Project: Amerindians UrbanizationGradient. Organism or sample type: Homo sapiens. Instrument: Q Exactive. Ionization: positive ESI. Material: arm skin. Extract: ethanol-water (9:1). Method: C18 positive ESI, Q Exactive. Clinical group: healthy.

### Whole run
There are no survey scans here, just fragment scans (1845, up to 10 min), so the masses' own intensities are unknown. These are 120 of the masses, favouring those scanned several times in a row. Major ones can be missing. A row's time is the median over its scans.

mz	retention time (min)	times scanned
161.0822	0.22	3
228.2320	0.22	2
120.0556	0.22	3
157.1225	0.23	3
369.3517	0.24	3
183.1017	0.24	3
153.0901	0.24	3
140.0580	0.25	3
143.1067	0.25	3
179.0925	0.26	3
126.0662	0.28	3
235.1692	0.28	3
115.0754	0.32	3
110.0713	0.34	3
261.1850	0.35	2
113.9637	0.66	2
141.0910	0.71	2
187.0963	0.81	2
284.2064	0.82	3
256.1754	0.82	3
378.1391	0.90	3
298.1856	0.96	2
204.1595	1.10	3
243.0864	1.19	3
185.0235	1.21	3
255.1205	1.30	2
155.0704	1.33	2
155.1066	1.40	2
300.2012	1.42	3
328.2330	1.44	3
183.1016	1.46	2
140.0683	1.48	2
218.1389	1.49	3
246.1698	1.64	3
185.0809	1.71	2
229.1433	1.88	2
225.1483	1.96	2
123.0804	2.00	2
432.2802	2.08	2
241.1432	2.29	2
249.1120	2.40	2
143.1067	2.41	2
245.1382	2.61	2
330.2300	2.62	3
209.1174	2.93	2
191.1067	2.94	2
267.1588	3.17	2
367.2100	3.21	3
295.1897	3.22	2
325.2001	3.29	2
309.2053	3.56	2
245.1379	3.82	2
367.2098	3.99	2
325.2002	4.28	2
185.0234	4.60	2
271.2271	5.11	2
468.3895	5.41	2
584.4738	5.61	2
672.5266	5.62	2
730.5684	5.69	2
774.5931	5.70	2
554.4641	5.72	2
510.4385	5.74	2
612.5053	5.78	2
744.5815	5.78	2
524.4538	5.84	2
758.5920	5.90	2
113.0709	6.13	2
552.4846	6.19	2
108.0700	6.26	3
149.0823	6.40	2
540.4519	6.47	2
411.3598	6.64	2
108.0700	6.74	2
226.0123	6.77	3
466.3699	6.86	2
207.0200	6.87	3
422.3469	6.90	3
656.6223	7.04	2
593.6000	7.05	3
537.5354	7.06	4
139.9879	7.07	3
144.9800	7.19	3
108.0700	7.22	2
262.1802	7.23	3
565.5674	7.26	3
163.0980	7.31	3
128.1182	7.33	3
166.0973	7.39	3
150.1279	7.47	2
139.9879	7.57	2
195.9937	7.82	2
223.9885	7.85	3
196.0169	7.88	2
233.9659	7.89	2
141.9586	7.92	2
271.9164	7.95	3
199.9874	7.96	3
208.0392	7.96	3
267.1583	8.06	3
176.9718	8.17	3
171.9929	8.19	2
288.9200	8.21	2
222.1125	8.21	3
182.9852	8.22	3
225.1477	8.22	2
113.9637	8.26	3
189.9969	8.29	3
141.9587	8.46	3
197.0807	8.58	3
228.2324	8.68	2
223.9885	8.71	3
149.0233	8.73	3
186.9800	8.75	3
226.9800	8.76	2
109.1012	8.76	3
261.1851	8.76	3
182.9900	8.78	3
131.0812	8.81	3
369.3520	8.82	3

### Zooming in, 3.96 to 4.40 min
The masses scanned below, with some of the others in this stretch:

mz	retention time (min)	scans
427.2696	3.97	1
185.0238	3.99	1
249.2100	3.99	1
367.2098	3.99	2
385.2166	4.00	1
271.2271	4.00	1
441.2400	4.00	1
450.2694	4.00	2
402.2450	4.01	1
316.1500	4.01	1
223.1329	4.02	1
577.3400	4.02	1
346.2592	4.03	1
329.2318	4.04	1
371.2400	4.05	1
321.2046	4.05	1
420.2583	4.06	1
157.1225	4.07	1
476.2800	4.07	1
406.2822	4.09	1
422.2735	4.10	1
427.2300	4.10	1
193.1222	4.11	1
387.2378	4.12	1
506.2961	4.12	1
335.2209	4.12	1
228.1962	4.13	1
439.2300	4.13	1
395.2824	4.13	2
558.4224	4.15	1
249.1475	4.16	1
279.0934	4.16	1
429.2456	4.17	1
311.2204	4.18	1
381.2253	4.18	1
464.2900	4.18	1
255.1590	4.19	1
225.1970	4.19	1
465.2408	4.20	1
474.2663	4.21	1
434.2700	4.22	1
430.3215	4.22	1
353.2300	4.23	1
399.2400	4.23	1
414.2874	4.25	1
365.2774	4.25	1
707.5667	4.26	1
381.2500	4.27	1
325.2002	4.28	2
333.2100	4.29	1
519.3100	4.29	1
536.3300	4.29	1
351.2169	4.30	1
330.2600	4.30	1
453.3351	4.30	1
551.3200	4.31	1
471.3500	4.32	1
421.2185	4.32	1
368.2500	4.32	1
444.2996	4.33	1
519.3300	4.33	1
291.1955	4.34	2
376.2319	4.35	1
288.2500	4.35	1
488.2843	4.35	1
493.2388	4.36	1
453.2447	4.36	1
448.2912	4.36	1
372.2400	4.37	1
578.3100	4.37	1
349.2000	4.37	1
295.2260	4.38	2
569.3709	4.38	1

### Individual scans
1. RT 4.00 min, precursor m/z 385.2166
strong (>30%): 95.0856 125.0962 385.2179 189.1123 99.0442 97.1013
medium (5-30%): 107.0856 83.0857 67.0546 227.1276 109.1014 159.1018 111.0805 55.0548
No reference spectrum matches. Formula candidates: C19H33N2O4S+ 0.17. Low-mass fragments fit 107.0856 C8H11+, 97.1013 C7H13+, 95.0856 C7H11+, 83.0857 C6H11+, 67.0546 C5H7+.

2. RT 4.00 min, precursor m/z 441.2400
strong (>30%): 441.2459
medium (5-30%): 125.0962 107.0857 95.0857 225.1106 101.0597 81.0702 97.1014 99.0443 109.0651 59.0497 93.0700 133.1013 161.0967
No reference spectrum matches. Formula: undetermined. Low-mass fragments fit 107.0857 C8H11+, 99.0443 C5H7O2+, 97.1014 C7H13+, 95.0857 C7H11+, 81.0702 C6H9+.

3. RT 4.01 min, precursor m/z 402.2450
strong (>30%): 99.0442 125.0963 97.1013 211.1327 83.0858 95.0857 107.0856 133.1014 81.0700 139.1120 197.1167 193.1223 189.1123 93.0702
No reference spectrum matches. Formula: undetermined. Low-mass fragments fit 125.0963 C8H13O+, 99.0442 C5H7O2+, 97.1013 C7H13+, 95.0857 C7H11+, 83.0858 C6H11+.

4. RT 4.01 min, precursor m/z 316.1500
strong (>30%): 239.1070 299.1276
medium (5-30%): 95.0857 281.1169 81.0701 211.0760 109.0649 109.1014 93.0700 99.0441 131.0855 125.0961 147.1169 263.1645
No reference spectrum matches. Formula: undetermined. Low-mass fragments fit 131.0855 C10H11+, 109.1014 C8H13+, 95.0857 C7H11+, 93.0700 C7H9+, 81.0701 C6H9+.

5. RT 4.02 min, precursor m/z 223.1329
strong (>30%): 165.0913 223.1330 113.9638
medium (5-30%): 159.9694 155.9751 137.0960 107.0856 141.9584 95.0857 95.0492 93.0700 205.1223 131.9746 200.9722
Fragment formulas: 165.0913 C10H13O2+, 137.0960 C9H13O+, 107.0856 C8H11+. Likely formula C13H18O3 ([M+H]+, ion C13H19O3+). Confidence 0.82.

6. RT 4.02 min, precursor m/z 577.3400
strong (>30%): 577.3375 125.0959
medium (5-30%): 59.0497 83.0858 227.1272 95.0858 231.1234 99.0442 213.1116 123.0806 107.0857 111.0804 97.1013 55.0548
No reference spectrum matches. Formula candidates: C32H49O9+ 0.17; C29H53O9S+ 0.13. Low-mass fragments fit 107.0857 C8H11+, 97.1013 C7H13+, 95.0858 C7H11+, 83.0858 C6H11+, 59.0497 C3H7O+.

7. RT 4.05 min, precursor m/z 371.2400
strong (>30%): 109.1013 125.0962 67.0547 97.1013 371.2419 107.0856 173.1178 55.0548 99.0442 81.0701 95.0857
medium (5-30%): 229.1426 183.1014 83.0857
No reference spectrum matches. Formula: undetermined. Low-mass fragments fit 173.1178 C9H17O3+, 109.1013 C8H13+, 107.0856 C8H11+, 97.1013 C7H13+, 67.0547 C5H7+.

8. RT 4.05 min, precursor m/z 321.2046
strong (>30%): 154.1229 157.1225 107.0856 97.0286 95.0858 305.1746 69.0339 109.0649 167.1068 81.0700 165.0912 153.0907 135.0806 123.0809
Peaks explained: 305.1746 C18H25O4+, 157.1225 C9H17O2+, 107.0856 C8H11+, 97.0286 C5H5O2+, 95.0858 C7H11+, 69.0339 C4H5O+. Likely formula C19H28O4 ([M+H]+, ion C19H29O4+). Confidence 0.73.

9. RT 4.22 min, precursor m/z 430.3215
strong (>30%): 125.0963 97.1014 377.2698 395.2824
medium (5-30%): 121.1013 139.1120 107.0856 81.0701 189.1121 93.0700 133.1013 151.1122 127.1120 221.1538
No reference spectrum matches. Formula: undetermined. Low-mass fragments fit 139.1120 C9H15O+, 125.0963 C8H13O+, 121.1013 C9H13+, 107.0856 C8H11+, 97.1014 C7H13+.

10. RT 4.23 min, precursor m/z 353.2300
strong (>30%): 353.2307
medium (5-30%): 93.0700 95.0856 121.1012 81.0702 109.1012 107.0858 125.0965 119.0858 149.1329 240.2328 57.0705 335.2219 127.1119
Likely formula C20H32O5 ([M+H]+, ion C20H33O5+). This scan alone may not settle the call. Confidence 0.76.

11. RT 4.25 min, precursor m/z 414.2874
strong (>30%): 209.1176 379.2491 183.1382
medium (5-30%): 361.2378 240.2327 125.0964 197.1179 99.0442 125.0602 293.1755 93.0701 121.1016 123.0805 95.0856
Best ion formula, uncertain: C22H40NO6+. This scan alone may not settle the call. Confidence 0.71.

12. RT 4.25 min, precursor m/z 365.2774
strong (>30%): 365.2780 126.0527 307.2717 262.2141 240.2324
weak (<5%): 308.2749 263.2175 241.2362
Assigned ions: 307.2717 C17H36N2NaO+, 262.2141 C15H29NNaO+, 240.2324 C15H30NO+, 126.0527 C4H9NNaO2+. Lauramidopropyl betaine, CCCCCCCCCCCC(=O)NCCC[N+](C)(C)CC(=O)[O-] or a close isomer (C19H38N2O3, [M+Na]+). Confidence 0.94.

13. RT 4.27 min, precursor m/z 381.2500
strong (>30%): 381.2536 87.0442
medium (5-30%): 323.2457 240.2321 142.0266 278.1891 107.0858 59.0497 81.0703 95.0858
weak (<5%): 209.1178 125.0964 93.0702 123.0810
Elutes with scan 12, and the two masses fit one molecule, C19H38N2O3, as [M+Na]+ there and [M+K]+ here. Without that clue: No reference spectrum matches. Formula candidates: C19H33N4O4+ 0.33. Losses from the precursor: C2H8NO4P to 240.2321. Low-mass fragments fit 107.0858 C8H11+, 95.0858 C7H11+, 87.0442 C4H7O2+, 81.0703 C6H9+, 59.0497 C3H7O+.

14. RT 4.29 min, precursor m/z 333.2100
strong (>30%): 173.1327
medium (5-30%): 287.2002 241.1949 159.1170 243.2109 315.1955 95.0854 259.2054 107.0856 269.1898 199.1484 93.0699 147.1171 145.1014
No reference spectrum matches. Formula: undetermined. Low-mass fragments fit 173.1327 C13H17+, 159.1170 C12H15+, 107.0856 C8H11+, 95.0854 C7H11+, 93.0699 C7H9+.

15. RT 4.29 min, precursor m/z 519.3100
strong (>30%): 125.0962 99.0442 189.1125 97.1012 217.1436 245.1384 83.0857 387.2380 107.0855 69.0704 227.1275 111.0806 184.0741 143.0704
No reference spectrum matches. Formula candidates: C33H43O5+ 0.68; C25H47N2O7S+ 0.18. Assuming C33H43O5+: fragment formulas: 125.0962 C8H13O+, 99.0442 C5H7O2+.

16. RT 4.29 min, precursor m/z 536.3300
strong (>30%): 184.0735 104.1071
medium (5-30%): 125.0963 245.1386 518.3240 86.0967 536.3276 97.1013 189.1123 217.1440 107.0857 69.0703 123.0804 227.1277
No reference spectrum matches. Formula: undetermined. Low-mass fragments fit 125.0963 C8H13O+, 107.0857 C8H11+, 104.1071 C5H14NO+, 97.1013 C7H13+, 86.0967 C5H12N+. Commonly read as 104.1071 (choline), though other structures fit.

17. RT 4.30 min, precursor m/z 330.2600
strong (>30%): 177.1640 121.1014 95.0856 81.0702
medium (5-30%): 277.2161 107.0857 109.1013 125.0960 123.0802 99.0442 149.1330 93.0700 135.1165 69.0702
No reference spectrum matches. Formula: undetermined. Low-mass fragments fit 121.1014 C9H13+, 109.1013 C8H13+, 107.0857 C8H11+, 95.0856 C7H11+, 81.0702 C6H9+.

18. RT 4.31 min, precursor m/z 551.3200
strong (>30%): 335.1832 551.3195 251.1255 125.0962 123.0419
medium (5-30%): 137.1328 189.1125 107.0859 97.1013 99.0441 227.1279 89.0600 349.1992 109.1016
Likely formula C30H48O10 ([M+H-H2O]+, ion C30H47O9+). This scan alone may not settle the call. Confidence 0.73.

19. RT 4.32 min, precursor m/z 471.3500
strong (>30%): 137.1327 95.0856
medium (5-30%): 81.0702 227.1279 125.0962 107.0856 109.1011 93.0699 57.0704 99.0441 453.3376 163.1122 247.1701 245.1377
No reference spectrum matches. Formula: undetermined. Low-mass fragments fit 137.1327 C10H17+, 109.1011 C8H13+, 107.0856 C8H11+, 95.0856 C7H11+, 81.0702 C6H9+.

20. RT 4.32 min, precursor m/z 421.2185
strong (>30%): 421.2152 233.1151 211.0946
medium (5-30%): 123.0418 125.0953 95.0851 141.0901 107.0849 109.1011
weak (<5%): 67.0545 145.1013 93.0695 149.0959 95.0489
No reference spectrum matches. Formula: undetermined. Low-mass fragments fit 109.1011 C8H13+, 107.0849 C8H11+, 95.0851 C7H11+, 67.0545 C5H7+.

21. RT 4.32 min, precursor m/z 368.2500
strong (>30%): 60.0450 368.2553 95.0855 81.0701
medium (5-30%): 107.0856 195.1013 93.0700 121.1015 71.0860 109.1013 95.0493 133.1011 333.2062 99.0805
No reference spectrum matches. Formula: undetermined. Low-mass fragments fit 107.0856 C8H11+, 95.0855 C7H11+, 93.0700 C7H9+, 81.0701 C6H9+, 60.0450 C2H6NO+.

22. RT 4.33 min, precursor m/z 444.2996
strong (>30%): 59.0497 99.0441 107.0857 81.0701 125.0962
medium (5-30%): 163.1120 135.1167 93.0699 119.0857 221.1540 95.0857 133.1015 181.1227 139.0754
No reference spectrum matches. Formula: undetermined. Low-mass fragments fit 163.1120 C11H15O+, 135.1167 C10H15+, 107.0857 C8H11+, 81.0701 C6H9+, 59.0497 C3H7O+.

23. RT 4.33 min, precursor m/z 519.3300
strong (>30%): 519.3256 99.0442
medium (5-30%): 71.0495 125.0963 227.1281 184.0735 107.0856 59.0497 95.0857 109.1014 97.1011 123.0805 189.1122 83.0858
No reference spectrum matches. Formula: undetermined. Low-mass fragments fit 125.0963 C8H13O+, 107.0856 C8H11+, 99.0442 C5H7O2+, 71.0495 C4H7O+, 59.0497 C3H7O+.

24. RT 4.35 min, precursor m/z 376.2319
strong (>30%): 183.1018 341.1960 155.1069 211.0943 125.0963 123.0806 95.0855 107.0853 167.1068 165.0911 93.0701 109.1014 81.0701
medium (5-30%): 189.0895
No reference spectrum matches. Formula candidates: C18H34NO7+ 0.44. Losses from the precursor: H2O + NH3 to 341.1960. Low-mass fragments fit 155.1069 C9H15O2+, 125.0963 C8H13O+, 107.0853 C8H11+, 95.0855 C7H11+, 93.0701 C7H9+.

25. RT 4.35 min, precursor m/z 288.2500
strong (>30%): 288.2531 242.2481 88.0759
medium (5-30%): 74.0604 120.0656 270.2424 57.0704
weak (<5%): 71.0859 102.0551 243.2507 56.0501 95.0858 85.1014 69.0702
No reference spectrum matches. Formula: undetermined. Low-mass fragments fit 88.0759 C4H10NO+, 74.0604 C3H8NO+, 71.0859 C5H11+, 57.0704 C4H9+, 56.0501 C3H6N+.

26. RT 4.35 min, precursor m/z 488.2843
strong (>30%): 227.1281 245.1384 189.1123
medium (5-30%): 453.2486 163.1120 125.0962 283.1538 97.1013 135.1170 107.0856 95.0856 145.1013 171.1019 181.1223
Best ion formula, uncertain: C24H42NO9+. Another ion of the same compound would help confirm this. Confidence 0.74.

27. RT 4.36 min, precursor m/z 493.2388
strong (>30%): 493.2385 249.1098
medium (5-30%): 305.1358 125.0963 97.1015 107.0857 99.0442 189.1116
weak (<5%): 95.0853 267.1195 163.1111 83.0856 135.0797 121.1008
Assigned ions: 305.1358 C15H22NaO5+, 249.1098 C12H18NaO4+. Likely formula C24H38O9 ([M+Na]+, ion C24H38NaO9+). Confidence 0.85.

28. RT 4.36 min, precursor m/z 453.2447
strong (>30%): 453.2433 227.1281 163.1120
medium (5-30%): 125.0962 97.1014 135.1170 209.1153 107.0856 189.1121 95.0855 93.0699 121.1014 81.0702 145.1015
Elutes with scan 27, and the two masses fit one molecule, C24H38O9, as [M+Na]+ there and [M+H-H2O]+ here. Going by this scan only: Possibly a dimer of the ion at 227.1281. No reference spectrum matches. Formula candidates: C19H37N2O10+ 0.31. Low-mass fragments fit 163.1120 C11H15O+, 135.1170 C10H15+, 107.0856 C8H11+, 97.1014 C7H13+, 95.0855 C7H11+.

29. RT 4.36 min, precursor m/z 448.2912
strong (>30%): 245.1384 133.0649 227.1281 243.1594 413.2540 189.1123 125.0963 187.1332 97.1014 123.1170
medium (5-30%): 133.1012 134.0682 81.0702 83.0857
Fragments: 245.1384 C12H21O5+, 227.1281 C12H19O4+, 133.0649 C9H9O+. Best ion formula, uncertain: C22H42NO8+.

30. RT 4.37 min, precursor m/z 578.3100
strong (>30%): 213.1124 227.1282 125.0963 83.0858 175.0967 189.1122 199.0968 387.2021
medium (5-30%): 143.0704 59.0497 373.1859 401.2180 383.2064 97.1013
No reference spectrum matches. Formula candidates: C27H49NO10P+ 0.46. Low-mass fragments fit 125.0963 C8H13O+, 97.1013 C7H13+, 83.0858 C6H11+, 59.0497 C3H7O+.

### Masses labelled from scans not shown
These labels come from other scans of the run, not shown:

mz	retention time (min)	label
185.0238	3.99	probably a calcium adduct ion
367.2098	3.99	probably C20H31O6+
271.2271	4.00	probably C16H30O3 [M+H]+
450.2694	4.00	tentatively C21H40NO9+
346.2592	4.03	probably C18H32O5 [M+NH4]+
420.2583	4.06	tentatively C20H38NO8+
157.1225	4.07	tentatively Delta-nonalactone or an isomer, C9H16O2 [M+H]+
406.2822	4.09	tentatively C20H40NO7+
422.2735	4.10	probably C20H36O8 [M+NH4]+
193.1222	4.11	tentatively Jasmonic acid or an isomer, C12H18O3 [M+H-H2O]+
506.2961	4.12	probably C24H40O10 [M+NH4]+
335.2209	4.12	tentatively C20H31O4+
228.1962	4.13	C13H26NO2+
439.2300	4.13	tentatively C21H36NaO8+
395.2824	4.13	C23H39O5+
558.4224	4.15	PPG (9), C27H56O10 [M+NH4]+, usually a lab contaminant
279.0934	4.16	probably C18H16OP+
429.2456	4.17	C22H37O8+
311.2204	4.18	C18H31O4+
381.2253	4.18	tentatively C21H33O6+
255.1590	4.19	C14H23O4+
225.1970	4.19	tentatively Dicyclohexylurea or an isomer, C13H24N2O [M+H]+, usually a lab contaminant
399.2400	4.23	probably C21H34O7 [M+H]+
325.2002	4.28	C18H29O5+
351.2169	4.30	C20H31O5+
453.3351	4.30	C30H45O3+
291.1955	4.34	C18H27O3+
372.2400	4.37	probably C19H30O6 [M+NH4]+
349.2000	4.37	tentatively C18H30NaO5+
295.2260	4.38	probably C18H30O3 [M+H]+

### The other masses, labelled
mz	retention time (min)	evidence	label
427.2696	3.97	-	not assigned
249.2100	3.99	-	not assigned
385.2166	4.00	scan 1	not assigned
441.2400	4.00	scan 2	not assigned
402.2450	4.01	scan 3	not assigned
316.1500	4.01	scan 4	not assigned
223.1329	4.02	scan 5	probably C13H18O3 [M+H]+
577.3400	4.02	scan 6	not assigned
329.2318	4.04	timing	probably [M+H]+ of the molecule that gives 346.2592 (C18H32O5)
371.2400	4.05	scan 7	not assigned
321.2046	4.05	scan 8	probably C19H28O4 [M+H]+
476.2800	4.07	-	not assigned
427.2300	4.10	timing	probably [M+Na]+ of the molecule that gives 422.2735 (C20H36O8)
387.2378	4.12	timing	probably [M+H-H2O]+ of the molecule that gives 422.2735 (C20H36O8)
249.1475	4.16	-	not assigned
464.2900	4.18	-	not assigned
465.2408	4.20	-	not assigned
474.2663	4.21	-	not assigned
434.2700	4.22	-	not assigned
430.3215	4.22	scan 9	not assigned
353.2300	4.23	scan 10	probably C20H32O5 [M+H]+
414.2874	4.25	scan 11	tentatively C22H40NO6+
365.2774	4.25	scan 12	Lauramidopropyl betaine or an isomer, C19H38N2O3 [M+Na]+, usually a lab contaminant
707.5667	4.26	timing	probably [2M+Na]+ of the molecule that gives 365.2774 (Lauramidopropyl betaine or an isomer), usually a lab contaminant
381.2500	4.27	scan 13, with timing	probably [M+K]+ of the molecule that gives 365.2774 (Lauramidopropyl betaine or an isomer), usually a lab contaminant
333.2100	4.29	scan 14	not assigned
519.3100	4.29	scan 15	not assigned
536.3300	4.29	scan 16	not assigned
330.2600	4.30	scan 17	not assigned
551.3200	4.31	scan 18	probably C30H48O10 [M+H-H2O]+
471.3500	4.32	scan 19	not assigned
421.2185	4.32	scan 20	not assigned
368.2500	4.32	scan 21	not assigned
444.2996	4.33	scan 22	not assigned
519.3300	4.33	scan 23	not assigned
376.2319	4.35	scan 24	not assigned
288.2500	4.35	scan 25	not assigned
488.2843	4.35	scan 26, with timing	probably [M+NH4]+ of the molecule that gives 493.2388 (C24H38O9)
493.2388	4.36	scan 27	probably C24H38O9 [M+Na]+
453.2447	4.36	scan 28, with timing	probably [M+H-H2O]+ of the molecule that gives 493.2388 (C24H38O9)
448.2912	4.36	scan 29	tentatively C22H42NO8+
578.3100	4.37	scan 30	not assigned
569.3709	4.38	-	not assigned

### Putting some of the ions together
- At 4.03 min, 2 masses probably come from one molecule, C18H32O5: 346.2592 [M+NH4]+ and 329.2318 [M+H]+.
- At 4.10 min, 3 masses probably come from one molecule, C20H36O8: 422.2735 [M+NH4]+, 427.2300 [M+Na]+ and 387.2378 [M+H-H2O]+.
- At 4.25 min, 3 masses probably come from one molecule, Lauramidopropyl betaine or an isomer (C19H38N2O3), usually a lab contaminant: 365.2774 [M+Na]+, 381.2500 [M+K]+ and 707.5667 [2M+Na]+.
- At 4.36 min, 3 masses probably come from one molecule, C24H38O9: 493.2388 [M+Na]+, 488.2843 [M+NH4]+ and 453.2447 [M+H-H2O]+.